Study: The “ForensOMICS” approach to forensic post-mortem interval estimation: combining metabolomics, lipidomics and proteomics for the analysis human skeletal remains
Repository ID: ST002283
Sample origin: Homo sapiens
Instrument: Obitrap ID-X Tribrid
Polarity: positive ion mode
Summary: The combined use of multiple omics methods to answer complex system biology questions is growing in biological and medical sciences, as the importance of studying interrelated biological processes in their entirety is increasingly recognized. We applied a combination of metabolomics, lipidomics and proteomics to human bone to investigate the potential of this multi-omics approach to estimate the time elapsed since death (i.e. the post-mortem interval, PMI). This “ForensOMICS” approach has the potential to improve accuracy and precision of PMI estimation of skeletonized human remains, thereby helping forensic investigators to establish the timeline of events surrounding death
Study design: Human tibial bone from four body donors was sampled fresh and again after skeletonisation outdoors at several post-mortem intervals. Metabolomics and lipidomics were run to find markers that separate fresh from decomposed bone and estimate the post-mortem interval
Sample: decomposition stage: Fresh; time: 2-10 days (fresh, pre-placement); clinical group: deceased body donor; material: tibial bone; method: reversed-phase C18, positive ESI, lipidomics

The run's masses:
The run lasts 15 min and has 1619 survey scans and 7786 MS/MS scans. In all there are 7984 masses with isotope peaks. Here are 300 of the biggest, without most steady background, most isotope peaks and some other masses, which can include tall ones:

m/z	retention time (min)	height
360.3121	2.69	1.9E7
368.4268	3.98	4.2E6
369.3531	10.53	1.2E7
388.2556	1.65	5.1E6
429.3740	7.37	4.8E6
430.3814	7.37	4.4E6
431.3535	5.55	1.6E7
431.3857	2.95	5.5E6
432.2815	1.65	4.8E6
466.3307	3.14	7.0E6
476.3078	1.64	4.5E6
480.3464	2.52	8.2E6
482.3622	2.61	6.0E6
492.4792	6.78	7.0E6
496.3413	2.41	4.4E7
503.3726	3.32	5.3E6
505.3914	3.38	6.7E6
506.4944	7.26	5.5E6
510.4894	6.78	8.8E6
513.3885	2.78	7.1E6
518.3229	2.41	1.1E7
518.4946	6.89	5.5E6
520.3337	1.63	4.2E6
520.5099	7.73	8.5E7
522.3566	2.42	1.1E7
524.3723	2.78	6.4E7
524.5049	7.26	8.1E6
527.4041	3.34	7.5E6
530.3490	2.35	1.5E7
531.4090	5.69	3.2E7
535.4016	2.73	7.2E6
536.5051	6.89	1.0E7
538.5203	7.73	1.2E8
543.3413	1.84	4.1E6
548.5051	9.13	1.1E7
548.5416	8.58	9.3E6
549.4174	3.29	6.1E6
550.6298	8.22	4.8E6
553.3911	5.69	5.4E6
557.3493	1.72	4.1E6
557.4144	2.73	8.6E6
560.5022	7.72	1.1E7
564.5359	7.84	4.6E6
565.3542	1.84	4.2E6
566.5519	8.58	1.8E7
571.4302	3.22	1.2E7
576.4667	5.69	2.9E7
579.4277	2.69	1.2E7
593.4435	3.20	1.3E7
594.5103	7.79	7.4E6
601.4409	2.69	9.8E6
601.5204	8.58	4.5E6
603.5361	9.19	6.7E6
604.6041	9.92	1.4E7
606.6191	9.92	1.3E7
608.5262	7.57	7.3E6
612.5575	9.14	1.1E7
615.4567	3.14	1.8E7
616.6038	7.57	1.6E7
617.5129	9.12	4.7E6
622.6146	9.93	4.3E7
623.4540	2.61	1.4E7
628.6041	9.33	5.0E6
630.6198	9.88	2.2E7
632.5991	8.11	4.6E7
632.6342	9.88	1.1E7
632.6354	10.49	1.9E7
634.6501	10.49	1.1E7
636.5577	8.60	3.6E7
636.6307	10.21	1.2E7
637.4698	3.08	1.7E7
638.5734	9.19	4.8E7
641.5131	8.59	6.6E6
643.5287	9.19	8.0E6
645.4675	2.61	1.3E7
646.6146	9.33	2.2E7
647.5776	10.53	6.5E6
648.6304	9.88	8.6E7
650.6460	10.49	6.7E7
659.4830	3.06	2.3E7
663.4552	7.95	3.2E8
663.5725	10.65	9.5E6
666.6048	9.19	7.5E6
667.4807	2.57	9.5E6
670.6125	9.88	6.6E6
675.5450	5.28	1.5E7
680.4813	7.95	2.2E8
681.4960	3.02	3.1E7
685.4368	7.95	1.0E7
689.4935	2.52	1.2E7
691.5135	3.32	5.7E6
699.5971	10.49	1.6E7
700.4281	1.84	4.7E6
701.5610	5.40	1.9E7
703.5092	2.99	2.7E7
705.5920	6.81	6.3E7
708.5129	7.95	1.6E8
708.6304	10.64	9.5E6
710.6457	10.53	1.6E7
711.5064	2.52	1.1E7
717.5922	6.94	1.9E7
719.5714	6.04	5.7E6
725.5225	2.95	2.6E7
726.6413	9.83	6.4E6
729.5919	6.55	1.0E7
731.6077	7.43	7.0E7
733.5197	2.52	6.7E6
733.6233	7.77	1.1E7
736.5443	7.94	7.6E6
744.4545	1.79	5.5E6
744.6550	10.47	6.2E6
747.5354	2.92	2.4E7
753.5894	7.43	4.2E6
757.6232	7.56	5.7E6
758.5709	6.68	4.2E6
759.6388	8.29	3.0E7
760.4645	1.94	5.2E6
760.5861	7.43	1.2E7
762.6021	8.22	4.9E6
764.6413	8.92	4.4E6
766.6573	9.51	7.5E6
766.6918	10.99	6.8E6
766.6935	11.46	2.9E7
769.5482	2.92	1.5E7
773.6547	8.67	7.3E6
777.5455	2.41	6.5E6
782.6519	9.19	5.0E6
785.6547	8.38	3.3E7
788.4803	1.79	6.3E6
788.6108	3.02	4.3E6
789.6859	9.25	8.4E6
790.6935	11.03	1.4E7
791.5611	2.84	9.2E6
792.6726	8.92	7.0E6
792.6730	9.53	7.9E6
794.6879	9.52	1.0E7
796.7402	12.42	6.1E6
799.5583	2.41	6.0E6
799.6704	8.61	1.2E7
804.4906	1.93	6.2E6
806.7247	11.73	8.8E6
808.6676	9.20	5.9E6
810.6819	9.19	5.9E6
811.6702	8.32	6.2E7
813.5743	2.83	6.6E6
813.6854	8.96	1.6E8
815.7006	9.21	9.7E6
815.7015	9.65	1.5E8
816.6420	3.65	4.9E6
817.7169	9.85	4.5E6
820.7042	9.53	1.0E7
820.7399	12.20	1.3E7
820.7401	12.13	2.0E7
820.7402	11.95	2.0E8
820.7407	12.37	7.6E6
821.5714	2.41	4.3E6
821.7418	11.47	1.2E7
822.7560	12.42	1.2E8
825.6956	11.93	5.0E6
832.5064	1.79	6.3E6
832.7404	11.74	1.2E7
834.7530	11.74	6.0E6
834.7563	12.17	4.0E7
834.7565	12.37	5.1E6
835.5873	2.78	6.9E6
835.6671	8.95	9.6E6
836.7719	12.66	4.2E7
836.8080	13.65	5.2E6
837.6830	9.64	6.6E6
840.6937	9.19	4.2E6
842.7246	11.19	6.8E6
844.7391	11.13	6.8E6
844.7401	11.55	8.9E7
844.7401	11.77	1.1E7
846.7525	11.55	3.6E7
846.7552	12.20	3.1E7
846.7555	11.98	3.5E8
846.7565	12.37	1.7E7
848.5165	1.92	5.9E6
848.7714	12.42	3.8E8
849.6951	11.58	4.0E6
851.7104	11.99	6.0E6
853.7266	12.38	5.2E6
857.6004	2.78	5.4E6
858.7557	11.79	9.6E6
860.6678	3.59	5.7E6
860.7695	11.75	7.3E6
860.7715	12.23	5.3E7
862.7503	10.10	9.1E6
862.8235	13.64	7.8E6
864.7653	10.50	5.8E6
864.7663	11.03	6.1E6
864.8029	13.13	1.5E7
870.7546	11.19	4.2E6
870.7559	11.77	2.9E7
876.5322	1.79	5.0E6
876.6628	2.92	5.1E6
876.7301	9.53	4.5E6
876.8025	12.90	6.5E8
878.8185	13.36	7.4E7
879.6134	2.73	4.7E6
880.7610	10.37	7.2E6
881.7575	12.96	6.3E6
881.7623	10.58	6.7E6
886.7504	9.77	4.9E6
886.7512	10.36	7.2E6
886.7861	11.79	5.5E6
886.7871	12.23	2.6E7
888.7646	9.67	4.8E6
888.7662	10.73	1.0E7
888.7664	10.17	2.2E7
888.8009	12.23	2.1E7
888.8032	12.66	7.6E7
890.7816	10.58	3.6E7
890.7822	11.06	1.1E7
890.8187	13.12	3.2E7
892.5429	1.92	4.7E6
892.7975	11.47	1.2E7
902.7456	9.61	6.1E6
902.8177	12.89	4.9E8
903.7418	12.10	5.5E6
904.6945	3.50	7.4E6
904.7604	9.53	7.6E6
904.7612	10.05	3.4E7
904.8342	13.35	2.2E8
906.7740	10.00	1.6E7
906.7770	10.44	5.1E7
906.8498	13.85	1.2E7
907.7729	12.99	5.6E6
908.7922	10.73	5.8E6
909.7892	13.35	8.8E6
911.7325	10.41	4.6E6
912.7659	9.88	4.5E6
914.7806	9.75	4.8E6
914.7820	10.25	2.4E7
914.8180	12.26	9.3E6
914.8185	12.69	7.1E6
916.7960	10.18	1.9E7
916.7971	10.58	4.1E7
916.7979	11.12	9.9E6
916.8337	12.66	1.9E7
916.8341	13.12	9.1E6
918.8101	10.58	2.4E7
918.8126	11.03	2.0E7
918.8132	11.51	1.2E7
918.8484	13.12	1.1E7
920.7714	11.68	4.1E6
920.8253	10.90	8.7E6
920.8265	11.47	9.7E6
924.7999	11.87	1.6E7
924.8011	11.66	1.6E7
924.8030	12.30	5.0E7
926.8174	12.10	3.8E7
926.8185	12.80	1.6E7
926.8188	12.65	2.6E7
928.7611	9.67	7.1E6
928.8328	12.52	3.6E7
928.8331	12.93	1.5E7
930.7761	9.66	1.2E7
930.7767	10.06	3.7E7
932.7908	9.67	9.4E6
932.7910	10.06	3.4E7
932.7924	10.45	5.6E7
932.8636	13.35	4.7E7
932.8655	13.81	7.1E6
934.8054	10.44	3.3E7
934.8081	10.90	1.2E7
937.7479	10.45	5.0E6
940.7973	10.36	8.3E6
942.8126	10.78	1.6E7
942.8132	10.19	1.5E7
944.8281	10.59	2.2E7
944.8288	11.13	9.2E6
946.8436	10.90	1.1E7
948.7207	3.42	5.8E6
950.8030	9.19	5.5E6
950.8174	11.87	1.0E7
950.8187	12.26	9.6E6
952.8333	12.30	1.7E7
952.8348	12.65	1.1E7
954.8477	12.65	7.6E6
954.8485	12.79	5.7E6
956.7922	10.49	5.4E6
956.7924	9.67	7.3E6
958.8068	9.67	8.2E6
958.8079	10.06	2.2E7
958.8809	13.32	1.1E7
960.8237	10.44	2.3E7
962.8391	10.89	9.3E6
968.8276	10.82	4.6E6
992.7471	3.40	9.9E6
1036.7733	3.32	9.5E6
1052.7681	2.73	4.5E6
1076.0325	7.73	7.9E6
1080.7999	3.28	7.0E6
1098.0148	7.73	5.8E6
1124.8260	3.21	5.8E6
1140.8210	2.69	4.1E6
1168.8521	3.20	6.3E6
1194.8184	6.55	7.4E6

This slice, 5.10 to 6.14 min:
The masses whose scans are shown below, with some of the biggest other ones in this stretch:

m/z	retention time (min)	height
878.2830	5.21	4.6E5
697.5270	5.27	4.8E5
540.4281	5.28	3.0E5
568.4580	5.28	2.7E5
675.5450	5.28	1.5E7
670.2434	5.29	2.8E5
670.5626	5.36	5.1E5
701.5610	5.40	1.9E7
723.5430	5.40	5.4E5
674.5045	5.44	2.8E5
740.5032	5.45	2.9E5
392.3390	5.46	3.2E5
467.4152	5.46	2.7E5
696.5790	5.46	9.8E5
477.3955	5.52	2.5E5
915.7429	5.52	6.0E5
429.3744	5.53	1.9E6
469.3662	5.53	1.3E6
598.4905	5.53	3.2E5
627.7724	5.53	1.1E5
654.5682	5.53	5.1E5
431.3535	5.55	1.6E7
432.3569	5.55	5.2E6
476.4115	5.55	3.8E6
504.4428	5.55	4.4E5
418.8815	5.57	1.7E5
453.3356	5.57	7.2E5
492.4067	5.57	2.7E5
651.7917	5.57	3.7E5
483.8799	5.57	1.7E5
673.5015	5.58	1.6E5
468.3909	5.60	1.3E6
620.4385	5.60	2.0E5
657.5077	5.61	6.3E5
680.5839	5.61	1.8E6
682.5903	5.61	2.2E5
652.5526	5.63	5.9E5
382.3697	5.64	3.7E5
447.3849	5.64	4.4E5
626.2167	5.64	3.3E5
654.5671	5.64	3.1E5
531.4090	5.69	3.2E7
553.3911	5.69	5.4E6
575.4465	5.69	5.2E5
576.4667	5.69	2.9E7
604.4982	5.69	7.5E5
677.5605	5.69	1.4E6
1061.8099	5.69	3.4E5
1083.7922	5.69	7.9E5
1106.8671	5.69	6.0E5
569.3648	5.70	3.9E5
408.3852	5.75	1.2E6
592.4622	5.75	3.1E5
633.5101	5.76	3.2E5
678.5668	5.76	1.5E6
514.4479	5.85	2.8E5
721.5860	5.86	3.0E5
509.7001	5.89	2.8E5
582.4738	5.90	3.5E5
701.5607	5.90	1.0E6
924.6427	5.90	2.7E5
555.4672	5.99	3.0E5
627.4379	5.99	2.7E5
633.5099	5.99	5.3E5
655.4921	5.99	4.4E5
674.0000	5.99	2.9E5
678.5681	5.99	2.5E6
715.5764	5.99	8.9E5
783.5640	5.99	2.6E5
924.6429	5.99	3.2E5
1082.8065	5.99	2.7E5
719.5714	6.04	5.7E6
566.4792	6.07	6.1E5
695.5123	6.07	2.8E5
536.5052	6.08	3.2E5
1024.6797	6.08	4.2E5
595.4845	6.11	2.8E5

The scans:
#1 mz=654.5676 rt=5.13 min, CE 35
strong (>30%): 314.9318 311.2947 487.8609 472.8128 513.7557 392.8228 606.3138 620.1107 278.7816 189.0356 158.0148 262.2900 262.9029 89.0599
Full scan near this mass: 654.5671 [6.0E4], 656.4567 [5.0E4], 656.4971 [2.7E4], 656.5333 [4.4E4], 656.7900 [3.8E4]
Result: The ion is C39H76NO6+. This scan alone may not settle the call. Some main peaks are unassigned, so the spectrum may be mixed.

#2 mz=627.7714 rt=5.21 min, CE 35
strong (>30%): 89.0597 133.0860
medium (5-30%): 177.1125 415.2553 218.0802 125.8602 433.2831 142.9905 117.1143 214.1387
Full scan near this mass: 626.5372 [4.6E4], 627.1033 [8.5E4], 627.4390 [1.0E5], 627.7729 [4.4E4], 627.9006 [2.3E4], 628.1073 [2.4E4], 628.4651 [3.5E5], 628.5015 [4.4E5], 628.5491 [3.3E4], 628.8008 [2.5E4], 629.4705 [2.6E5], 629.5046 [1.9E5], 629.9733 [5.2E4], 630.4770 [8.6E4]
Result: Small ions: 89.0597 C4H9O2+. Commonly read as 89.0597 (polyethylene glycol unit), though other structures fit. Formula: undetermined. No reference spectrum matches. The spectrum may be mixed.

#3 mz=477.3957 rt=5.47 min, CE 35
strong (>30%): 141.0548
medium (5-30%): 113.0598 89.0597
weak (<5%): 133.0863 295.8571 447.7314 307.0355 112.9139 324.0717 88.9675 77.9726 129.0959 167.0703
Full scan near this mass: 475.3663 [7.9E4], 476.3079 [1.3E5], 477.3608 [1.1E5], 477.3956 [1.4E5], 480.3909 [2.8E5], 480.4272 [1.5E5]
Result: Small ions: 141.0548 C7H9O3+, 113.0598 C6H9O2+, 89.0597 C4H9O2+. Formula: undetermined. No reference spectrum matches.

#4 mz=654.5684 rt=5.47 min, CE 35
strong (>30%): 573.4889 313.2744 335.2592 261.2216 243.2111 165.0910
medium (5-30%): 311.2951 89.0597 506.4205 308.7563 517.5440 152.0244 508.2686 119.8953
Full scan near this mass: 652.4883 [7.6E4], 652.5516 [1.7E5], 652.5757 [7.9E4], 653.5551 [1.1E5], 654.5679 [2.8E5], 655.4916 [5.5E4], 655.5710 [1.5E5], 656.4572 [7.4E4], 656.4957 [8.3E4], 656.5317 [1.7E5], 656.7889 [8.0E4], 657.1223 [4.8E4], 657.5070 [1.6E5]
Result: Tentative composition C39H76NO6+. (p = 0.56).
Peak assignments:
  165.0910 C10H13O2+
  243.2111 C18H27+
  261.2216 C18H29O+
  311.2951 C20H39O2+
  313.2744 C19H37O3+
  335.2592 C21H35O3+
  573.4889 C37H65O4+

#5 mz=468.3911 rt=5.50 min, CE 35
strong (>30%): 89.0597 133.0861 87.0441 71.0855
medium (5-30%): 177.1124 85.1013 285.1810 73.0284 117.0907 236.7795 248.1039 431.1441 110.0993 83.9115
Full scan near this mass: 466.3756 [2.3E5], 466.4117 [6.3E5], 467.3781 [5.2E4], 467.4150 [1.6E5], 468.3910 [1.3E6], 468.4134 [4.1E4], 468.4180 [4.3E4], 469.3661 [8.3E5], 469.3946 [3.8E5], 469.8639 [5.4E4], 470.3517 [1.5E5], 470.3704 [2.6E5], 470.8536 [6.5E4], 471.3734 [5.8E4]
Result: Ion C24H54NO7+, likely [M+NH4]+ of C24H50O7; structure open. (p = 0.71). Likely class: Organooxygen compounds. This scan alone may not settle the call.
Ranked candidates for C24H50O7 [M+NH4]+:
  Hexaethylene glycol monododecyl ether, CCCCCCCCCCCCOCCOCCOCCOCCOCCOCCO (0.10)
  CCCCCCCCCCC(C)OCCOCCOCCOCCOCCOCCO (in silico) (0.07)
  CC(C)CC(C)CC(CC(C)C)OCCOCCOCCOCCOCCOCCO (0.03)
  not listed (0.80)
Peak assignments:
  71.0855 C5H11+
  73.0284 C3H5O2+
  85.1013 C6H13+
  87.0441 C4H7O2+
  117.0907 C6H13O2+

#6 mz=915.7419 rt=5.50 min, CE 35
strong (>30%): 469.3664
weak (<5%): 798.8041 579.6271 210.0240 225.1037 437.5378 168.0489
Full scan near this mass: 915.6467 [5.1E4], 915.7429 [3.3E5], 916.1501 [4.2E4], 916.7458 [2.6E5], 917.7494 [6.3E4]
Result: Tentative composition C58H100NaO6+. (p = 0.50)

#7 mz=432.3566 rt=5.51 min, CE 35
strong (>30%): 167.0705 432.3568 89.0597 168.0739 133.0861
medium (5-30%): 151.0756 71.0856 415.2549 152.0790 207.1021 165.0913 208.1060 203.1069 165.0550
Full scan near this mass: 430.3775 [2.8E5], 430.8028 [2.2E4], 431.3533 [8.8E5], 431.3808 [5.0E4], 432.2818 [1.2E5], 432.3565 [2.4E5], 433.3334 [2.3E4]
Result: Tentative composition C28H47O3+. What was isolated is the M+1 isotope of that ion. (p = 0.90)

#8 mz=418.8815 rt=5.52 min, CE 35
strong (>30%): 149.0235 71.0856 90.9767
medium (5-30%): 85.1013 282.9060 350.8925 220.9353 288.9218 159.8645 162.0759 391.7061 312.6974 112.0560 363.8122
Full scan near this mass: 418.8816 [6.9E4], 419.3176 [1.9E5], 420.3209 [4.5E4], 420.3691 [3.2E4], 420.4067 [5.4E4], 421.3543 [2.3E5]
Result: Small ions: 85.1013 C6H13+, 71.0856 C5H11+. Formula: undetermined. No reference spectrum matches. The spectrum may be mixed.

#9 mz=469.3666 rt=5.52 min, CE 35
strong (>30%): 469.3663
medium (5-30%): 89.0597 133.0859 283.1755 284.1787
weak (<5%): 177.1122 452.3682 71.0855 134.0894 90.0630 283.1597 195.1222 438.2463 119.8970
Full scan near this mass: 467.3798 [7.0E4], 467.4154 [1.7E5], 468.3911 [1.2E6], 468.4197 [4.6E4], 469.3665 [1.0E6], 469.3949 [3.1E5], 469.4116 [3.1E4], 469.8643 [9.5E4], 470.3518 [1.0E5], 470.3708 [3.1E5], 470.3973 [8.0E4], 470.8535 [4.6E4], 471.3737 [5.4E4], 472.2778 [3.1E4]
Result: Ion C29H50NaO3+, likely [M+Na]+ of C29H50O3; structure open. Another ion of the same compound would help confirm this. (p = 0.72).
Peak assignments:
  71.0855 C5H11+
  469.3663 C29H50NaO3+ (precursor)

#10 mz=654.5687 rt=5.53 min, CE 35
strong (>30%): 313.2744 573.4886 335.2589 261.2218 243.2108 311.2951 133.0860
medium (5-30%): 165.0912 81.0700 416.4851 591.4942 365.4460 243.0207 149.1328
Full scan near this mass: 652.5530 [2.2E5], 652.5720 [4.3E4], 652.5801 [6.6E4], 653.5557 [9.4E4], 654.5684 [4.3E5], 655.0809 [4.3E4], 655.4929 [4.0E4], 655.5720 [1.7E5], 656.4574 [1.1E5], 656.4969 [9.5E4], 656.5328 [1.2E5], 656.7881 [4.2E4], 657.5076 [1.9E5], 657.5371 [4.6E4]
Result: Ion C39H76NO6+, likely [M+NH4]+ of C39H72O6; structure open. This scan alone may not settle the call. (p = 0.78).
Peak assignments:
  81.0700 C6H9+
  149.1328 C11H17+
  165.0912 C10H13O2+
  243.2108 C18H27+
  261.2218 C18H29O+
  311.2951 C20H39O2+
  313.2744 C19H37O3+
  335.2589 C21H35O3+
  573.4886 C37H65O4+

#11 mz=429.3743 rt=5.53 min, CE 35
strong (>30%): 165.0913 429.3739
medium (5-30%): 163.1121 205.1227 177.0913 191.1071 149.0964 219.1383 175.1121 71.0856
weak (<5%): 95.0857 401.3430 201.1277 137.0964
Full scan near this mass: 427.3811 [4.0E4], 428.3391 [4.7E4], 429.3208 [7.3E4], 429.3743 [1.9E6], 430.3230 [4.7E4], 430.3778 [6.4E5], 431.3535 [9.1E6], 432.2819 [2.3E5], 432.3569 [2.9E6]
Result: The ion is C29H49O2+. (p = 0.99). Likely class: Prenol lipids.
Peak assignments:
  71.0856 C5H11+
  95.0857 C7H11+
  149.0964 C10H13O+
  163.1121 C11H15O+
  165.0913 C10H13O2+
  175.1121 C12H15O+
  177.0913 C11H13O2+
  191.1071 C12H15O2+
  205.1227 C13H17O2+
  219.1383 C14H19O2+
  401.3430 C27H45O2+
  429.3739 C29H49O2+ (precursor)

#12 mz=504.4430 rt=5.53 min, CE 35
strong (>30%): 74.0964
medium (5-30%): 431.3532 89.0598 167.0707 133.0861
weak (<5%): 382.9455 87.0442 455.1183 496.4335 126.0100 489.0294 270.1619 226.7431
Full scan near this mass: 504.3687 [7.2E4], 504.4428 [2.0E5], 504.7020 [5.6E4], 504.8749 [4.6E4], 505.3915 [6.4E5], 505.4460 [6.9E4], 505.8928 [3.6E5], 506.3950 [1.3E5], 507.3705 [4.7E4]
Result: Tentative formulas, best first: C32H58NO3+, score 0.68. Assuming C32H58NO3+: assigned product ions: 431.3532 C28H47O3+, 167.0707 C9H11O3+, 87.0442 C4H7O2+, 74.0964 C4H12N+. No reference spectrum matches.

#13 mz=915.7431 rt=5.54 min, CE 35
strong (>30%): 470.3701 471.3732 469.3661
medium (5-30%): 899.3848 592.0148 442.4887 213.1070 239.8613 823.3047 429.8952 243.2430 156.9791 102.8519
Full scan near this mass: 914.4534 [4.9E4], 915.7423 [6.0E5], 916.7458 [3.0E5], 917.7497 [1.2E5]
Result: Appears at about the same time as scan 9, and together they fit one molecule, C29H50O3, as [M+Na]+ there and [2M+Na]+ here. So this ion is probably C58H100NaO6+.

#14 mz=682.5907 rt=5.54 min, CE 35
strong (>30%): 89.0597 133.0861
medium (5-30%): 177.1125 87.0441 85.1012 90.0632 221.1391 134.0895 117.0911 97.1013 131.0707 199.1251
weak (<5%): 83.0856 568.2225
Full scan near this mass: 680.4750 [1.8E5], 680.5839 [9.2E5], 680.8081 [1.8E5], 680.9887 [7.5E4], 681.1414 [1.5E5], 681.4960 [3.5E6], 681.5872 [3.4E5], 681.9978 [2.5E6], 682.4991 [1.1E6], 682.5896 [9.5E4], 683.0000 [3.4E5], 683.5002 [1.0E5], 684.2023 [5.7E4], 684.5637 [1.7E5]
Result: Tentative composition C41H78NO6+. The spectrum may be mixed.

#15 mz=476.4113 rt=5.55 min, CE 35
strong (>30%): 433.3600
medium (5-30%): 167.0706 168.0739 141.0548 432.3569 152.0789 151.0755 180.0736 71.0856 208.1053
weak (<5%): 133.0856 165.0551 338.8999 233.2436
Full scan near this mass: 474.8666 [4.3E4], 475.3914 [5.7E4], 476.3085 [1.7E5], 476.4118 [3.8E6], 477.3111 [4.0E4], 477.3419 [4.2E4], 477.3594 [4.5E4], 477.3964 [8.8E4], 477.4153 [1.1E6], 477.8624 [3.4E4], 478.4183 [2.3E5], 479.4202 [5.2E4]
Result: Small ions: 167.0706 C9H11O3+, 141.0548 C7H9O3+, 71.0856 C5H11+. Formula: undetermined. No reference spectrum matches.

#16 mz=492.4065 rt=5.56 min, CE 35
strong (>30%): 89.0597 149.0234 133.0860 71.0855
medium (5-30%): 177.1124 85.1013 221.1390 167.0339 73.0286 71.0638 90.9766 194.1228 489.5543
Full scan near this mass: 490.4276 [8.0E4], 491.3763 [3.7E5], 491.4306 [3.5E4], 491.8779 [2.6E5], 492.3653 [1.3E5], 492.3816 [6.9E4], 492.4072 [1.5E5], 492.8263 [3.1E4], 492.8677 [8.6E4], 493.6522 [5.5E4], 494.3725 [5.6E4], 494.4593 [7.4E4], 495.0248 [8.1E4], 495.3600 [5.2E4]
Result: Tentative composition C30H54NO4+. (p = 0.50) The spectrum may be mixed.
Peak assignments:
  71.0855 C5H11+
  73.0286 C3H5O2+
  85.1013 C6H13+
  149.0234 C8H5O3+
  167.0339 C8H7O4+

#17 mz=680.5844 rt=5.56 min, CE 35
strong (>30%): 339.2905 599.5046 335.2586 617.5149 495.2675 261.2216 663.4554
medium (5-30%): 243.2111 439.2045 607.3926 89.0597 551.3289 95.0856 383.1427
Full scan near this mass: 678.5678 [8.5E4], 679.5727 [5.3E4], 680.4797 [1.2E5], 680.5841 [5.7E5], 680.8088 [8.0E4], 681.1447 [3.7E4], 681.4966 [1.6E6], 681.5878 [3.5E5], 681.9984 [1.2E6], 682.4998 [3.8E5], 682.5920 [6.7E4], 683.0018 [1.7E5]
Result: Ion C41H78NO6+, likely [M+NH4]+ of C41H74O6; structure open. (p = 0.80).
Peak assignments:
  95.0856 C7H11+
  243.2111 C18H27+
  261.2216 C18H29O+
  335.2586 C21H35O3+
  339.2905 C21H39O3+
  599.5046 C39H67O4+
  617.5149 C39H69O5+

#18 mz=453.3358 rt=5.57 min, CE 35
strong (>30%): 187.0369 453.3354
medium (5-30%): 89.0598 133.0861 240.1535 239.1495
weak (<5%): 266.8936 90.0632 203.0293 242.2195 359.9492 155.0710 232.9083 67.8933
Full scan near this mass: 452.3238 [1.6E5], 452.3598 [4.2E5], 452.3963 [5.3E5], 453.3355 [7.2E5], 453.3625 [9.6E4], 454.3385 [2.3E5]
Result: Tentative composition C28H46NaO3+. Another ion of the same compound would help confirm this. (p = 0.83).
Peak assignments:
  187.0369 C9H8NaO3+
  453.3354 C28H46NaO3+ (precursor)

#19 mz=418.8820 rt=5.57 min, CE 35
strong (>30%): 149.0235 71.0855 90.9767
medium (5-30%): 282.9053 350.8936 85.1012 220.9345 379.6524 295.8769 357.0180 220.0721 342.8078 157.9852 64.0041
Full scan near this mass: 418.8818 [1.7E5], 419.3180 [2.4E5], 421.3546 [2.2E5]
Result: Small ions: 85.1012 C6H13+, 71.0855 C5H11+. Formula: undetermined. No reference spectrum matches. The spectrum may be mixed.

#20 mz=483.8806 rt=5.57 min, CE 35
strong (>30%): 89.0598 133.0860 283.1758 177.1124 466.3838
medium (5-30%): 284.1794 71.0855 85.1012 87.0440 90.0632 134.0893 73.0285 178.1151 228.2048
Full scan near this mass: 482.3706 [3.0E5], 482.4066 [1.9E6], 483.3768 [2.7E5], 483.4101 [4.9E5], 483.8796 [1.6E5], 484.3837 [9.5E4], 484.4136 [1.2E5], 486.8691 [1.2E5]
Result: Small ions: 89.0598 C4H9O2+, 87.0440 C4H7O2+, 85.1012 C6H13+, 73.0285 C3H5O2+, 71.0855 C5H11+. Commonly read as 89.0598 (polyethylene glycol unit), though other structures fit. Formula: undetermined. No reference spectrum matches. The spectrum may be mixed.

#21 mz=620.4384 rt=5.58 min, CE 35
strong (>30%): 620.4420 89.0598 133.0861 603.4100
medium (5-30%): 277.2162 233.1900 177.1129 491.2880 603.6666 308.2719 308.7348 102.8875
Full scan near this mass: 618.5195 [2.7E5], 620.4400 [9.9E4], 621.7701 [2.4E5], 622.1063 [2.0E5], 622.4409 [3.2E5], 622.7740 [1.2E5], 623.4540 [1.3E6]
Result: Mass differences fit NH3 to 603.4100. Small ions: 89.0598 C4H9O2+. Commonly read as 89.0598 (polyethylene glycol unit), though other structures fit. Formula: undetermined. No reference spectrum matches.

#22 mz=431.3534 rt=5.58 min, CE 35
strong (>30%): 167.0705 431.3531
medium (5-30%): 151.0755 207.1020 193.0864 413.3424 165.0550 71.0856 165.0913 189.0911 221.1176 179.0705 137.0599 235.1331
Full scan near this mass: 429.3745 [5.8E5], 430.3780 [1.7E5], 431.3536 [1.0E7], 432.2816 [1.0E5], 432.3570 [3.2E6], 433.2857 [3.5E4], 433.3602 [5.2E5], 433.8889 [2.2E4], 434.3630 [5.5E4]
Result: The ion is C28H47O3+. (p = 0.99).
Peak assignments:
  71.0856 C5H11+
  137.0599 C8H9O2+
  151.0755 C9H11O2+
  165.0550 C9H9O3+
  165.0913 C10H13O2+
  167.0705 C9H11O3+
  179.0705 C10H11O3+
  189.0911 C12H13O2+
  193.0864 C11H13O3+
  207.1020 C12H15O3+
  221.1176 C13H17O3+
  235.1331 C14H19O3+
  413.3424 C28H45O2+
  431.3531 C28H47O3+ (precursor)

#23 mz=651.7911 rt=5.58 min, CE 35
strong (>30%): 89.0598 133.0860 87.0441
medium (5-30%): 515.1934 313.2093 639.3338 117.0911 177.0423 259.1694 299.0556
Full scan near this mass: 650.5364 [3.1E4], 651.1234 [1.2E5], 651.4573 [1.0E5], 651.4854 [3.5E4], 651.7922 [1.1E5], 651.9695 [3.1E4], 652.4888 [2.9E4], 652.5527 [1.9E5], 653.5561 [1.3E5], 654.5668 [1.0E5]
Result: Small ions: 117.0911 C6H13O2+, 89.0598 C4H9O2+, 87.0441 C4H7O2+. Commonly read as 89.0598 (polyethylene glycol unit), though other structures fit. Formula: undetermined. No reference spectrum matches. The spectrum may be mixed.

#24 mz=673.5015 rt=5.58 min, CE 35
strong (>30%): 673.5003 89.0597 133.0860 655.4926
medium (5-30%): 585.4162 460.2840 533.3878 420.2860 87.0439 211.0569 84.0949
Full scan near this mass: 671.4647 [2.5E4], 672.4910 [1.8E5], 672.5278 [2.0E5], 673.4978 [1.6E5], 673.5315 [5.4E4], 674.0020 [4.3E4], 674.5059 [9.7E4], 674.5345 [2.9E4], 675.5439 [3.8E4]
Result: Ion C39H70NaO7+, likely [M+Na]+ of C39H70O7; structure open. Another ion of the same compound would help confirm this. (p = 0.76).
Peak assignments:
  87.0439 C4H7O2+
  211.0569 C8H12NaO5+
  655.4926 C39H68NaO6+
  673.5003 C39H70NaO7+ (precursor)

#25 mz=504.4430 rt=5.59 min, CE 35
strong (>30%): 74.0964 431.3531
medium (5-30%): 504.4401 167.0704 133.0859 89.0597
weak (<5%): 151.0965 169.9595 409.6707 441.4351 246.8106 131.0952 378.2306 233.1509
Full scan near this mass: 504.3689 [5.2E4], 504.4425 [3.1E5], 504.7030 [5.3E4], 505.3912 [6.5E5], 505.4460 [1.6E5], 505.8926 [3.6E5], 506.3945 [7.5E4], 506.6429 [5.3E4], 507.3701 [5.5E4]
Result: Tentative formulas, best first: C32H58NO3+, score 0.58. Assuming C32H58NO3+: assigned ions: 431.3531 C28H47O3+, 167.0704 C9H11O3+, 74.0964 C4H12N+. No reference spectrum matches.

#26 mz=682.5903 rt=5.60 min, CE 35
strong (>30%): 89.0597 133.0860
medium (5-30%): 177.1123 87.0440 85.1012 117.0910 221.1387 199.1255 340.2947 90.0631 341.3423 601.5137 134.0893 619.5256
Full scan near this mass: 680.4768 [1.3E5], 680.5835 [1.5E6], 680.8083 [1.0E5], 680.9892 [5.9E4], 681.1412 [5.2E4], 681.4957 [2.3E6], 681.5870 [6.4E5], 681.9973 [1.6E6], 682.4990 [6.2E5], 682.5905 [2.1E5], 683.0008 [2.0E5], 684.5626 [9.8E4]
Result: Tentative composition C41H78NO6+. The spectrum may be mixed.

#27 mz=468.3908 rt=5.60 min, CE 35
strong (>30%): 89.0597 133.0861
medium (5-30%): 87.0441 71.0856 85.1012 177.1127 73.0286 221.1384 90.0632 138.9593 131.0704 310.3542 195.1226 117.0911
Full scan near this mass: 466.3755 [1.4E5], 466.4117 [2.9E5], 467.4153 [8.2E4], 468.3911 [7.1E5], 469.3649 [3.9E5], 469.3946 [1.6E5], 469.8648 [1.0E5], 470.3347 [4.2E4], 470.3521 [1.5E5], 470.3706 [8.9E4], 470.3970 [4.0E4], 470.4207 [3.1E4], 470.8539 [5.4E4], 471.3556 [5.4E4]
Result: Ion C24H54NO7+, likely [M+NH4]+ of C24H50O7; structure open. This scan alone may not settle the call. (p = 0.72).
Ranked candidates for C24H50O7 [M+NH4]+:
  Hexaethylene glycol monododecyl ether, CCCCCCCCCCCCOCCOCCOCCOCCOCCOCCO (0.10)
  CCCCCCCCCCC(C)OCCOCCOCCOCCOCCOCCO (in silico) (0.07)
  CC(C)CC(C)CC(CC(C)C)OCCOCCOCCOCCOCCOCCO (0.03)
  not listed (0.80)
Peak assignments:
  71.0856 C5H11+
  73.0286 C3H5O2+
  85.1012 C6H13+
  87.0441 C4H7O2+
  117.0911 C6H13O2+
  131.0704 C6H11O3+
  195.1226 C8H19O5+

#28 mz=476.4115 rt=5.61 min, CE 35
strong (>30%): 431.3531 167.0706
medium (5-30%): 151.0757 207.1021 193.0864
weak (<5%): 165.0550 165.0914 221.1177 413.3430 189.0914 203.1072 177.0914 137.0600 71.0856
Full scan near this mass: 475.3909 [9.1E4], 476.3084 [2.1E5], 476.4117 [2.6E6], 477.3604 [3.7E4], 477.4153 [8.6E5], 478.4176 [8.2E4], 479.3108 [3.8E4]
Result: Mass differences fit C2H7N to 431.3531. Tentative formulas, best first: C30H54NO3+, score 0.87. Top candidate: [M+H]+ of C30H53NO3. Assuming C30H54NO3+: assigned ions: 431.3531 C28H47O3+, 207.1021 C12H15O3+, 193.0864 C11H13O3+, 167.0706 C9H11O3+, 165.0914 C10H13O2+, 165.0550 C9H9O3+, 151.0757 C9H11O2+. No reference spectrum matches.

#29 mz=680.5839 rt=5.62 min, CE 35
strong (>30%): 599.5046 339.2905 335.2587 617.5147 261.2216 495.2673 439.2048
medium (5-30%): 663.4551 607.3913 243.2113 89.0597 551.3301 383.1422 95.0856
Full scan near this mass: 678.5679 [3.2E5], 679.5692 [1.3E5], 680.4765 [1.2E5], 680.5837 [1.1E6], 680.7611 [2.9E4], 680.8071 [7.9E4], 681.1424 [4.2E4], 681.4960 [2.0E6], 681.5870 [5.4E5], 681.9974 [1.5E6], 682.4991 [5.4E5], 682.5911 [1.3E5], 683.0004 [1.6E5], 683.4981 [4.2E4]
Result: Ion C41H78NO6+, likely [M+NH4]+ of C41H74O6; structure open. (p = 0.80).
Peak assignments:
  95.0856 C7H11+
  243.2113 C18H27+
  261.2216 C18H29O+
  335.2587 C21H35O3+
  339.2905 C21H39O3+
  599.5046 C39H67O4+
  617.5147 C39H69O5+

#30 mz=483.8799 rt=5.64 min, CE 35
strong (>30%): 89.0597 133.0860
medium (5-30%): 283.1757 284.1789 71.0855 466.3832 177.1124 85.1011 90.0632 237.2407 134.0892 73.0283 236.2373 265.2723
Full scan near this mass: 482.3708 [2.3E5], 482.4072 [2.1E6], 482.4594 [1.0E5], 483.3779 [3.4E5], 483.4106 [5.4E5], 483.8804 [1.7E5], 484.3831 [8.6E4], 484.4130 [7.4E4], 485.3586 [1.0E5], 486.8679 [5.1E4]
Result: Small ions: 89.0597 C4H9O2+, 85.1011 C6H13+, 73.0283 C3H5O2+, 71.0855 C5H11+. Commonly read as 89.0597 (polyethylene glycol unit), though other structures fit. Formula: undetermined. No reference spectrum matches. The spectrum may be mixed.

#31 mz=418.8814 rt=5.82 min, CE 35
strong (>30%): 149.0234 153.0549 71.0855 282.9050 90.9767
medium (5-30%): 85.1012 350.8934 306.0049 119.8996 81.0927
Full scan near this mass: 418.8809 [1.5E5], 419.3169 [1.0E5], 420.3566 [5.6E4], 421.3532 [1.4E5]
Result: Small ions: 153.0549 C8H9O3+, 85.1012 C6H13+, 71.0855 C5H11+. Formula: undetermined. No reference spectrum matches.

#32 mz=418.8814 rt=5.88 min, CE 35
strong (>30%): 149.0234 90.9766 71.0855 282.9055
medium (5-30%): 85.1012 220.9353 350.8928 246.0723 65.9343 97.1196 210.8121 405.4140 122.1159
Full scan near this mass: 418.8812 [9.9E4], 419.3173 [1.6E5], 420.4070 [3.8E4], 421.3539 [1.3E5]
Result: Small ions: 85.1012 C6H13+, 71.0855 C5H11+. Formula: undetermined. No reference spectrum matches. The spectrum may be mixed.

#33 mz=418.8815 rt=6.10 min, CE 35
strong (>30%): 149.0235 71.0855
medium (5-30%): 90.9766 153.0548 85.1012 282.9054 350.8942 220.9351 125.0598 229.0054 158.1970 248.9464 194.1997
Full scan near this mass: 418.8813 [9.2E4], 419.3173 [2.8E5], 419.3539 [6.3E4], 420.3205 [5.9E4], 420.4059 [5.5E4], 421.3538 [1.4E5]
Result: Small ions: 153.0548 C8H9O3+, 125.0598 C7H9O2+, 85.1012 C6H13+, 71.0855 C5H11+. Formula: undetermined. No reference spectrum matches. The spectrum may be mixed.

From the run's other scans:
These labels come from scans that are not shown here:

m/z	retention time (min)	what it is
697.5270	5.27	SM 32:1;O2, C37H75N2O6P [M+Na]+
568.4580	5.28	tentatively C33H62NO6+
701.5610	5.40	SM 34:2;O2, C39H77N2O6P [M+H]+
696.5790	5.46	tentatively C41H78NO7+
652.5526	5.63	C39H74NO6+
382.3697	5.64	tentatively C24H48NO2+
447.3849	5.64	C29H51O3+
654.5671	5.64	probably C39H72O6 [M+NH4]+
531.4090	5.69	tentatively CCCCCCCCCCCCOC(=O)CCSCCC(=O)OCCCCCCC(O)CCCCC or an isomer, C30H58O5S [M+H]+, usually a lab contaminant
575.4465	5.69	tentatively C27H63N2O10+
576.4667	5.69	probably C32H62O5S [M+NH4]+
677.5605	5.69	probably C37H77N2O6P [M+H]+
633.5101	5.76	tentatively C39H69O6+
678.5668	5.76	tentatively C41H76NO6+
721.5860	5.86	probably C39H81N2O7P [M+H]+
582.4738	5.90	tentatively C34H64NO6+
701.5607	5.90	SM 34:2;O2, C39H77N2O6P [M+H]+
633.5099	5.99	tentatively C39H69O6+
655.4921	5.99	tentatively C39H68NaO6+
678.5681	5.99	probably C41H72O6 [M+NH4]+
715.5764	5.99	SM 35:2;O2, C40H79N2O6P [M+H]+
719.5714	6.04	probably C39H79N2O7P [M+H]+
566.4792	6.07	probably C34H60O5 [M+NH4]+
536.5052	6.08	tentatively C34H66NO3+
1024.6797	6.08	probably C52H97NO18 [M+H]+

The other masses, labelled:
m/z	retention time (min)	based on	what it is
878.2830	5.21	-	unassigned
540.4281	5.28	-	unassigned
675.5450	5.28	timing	probably [M+H]+ of the molecule that gives 697.5270 (SM 32:1;O2)
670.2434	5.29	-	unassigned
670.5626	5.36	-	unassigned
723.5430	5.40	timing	probably [M+Na]+ of the molecule that gives 701.5610 (SM 34:2;O2)
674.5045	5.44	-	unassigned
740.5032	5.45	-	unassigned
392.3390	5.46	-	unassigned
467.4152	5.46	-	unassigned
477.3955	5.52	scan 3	unassigned
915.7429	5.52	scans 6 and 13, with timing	probably [2M+Na]+ of the molecule that gives 469.3662 (C29H50O3)
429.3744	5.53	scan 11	C29H49O2+
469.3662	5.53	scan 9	probably C29H50O3 [M+Na]+
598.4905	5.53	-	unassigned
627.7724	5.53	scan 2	unassigned
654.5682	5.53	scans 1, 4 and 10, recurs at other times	probably C39H72O6 [M+NH4]+ (perhaps background, or a peak's tail)
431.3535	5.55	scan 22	C28H47O3+
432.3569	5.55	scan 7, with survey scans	probably an isotope peak of 431.3535
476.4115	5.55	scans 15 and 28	unassigned
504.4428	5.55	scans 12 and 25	unassigned
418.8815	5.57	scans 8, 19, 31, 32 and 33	unassigned
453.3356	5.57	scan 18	tentatively C28H46NaO3+
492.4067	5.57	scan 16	tentatively C30H54NO4+ (the spectrum may be mixed)
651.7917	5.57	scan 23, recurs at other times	unassigned (perhaps background, or a peak's tail)
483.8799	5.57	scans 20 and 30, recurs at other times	unassigned (perhaps background, or a peak's tail)
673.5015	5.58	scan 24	probably C39H70O7 [M+Na]+
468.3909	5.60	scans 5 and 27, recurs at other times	probably C24H50O7 [M+NH4]+ (perhaps background, or a peak's tail)
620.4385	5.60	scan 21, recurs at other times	unassigned (perhaps background, or a peak's tail)
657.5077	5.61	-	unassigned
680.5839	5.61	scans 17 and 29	probably C41H74O6 [M+NH4]+
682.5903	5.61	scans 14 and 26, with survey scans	probably an isotope peak of 680.5839
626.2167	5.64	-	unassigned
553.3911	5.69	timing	probably [M+Na]+ of the molecule that gives 531.4090 (tentatively CCCCCCCCCCCCOC(=O)CCSCCC(=O)OCCCCCCC(O)CCCCC or an isomer), usually a lab contaminant
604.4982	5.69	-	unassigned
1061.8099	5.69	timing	probably [2M+H]+ of the molecule that gives 531.4090 (tentatively CCCCCCCCCCCCOC(=O)CCSCCC(=O)OCCCCCCC(O)CCCCC or an isomer), usually a lab contaminant
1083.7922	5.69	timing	probably [2M+Na]+ of the molecule that gives 531.4090 (tentatively CCCCCCCCCCCCOC(=O)CCSCCC(=O)OCCCCCCC(O)CCCCC or an isomer), usually a lab contaminant
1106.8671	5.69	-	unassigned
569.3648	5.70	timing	probably [M+K]+ of the molecule that gives 531.4090 (tentatively CCCCCCCCCCCCOC(=O)CCSCCC(=O)OCCCCCCC(O)CCCCC or an isomer), usually a lab contaminant
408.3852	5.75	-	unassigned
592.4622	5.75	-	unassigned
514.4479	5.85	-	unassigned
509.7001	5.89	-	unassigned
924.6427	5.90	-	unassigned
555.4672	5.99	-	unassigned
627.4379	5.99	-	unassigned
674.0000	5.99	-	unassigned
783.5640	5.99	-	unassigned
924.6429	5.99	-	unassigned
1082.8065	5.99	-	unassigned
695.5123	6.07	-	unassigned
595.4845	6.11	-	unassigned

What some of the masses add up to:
- At 5.27 min, 2 masses probably come from one molecule, SM 32:1;O2 (C37H75N2O6P): 697.5270 [M+Na]+ and 675.5450 [M+H]+.
- At 5.40 min, 2 masses probably come from one molecule, SM 34:2;O2 (C39H77N2O6P): 701.5610 [M+H]+ and 723.5430 [M+Na]+.
- At 5.53 min, 2 masses probably come from one molecule, C29H50O3: 469.3662 [M+Na]+ and 915.7429 [2M+Na]+.
- At 5.69 min, 5 masses probably come from one molecule, tentatively CCCCCCCCCCCCOC(=O)CCSCCC(=O)OCCCCCCC(O)CCCCC or an isomer (C30H58O5S), usually a lab contaminant: 531.4090 [M+H]+, 553.3911 [M+Na]+, 569.3648 [M+K]+, 1061.8099 [2M+H]+ and 1083.7922 [2M+Na]+.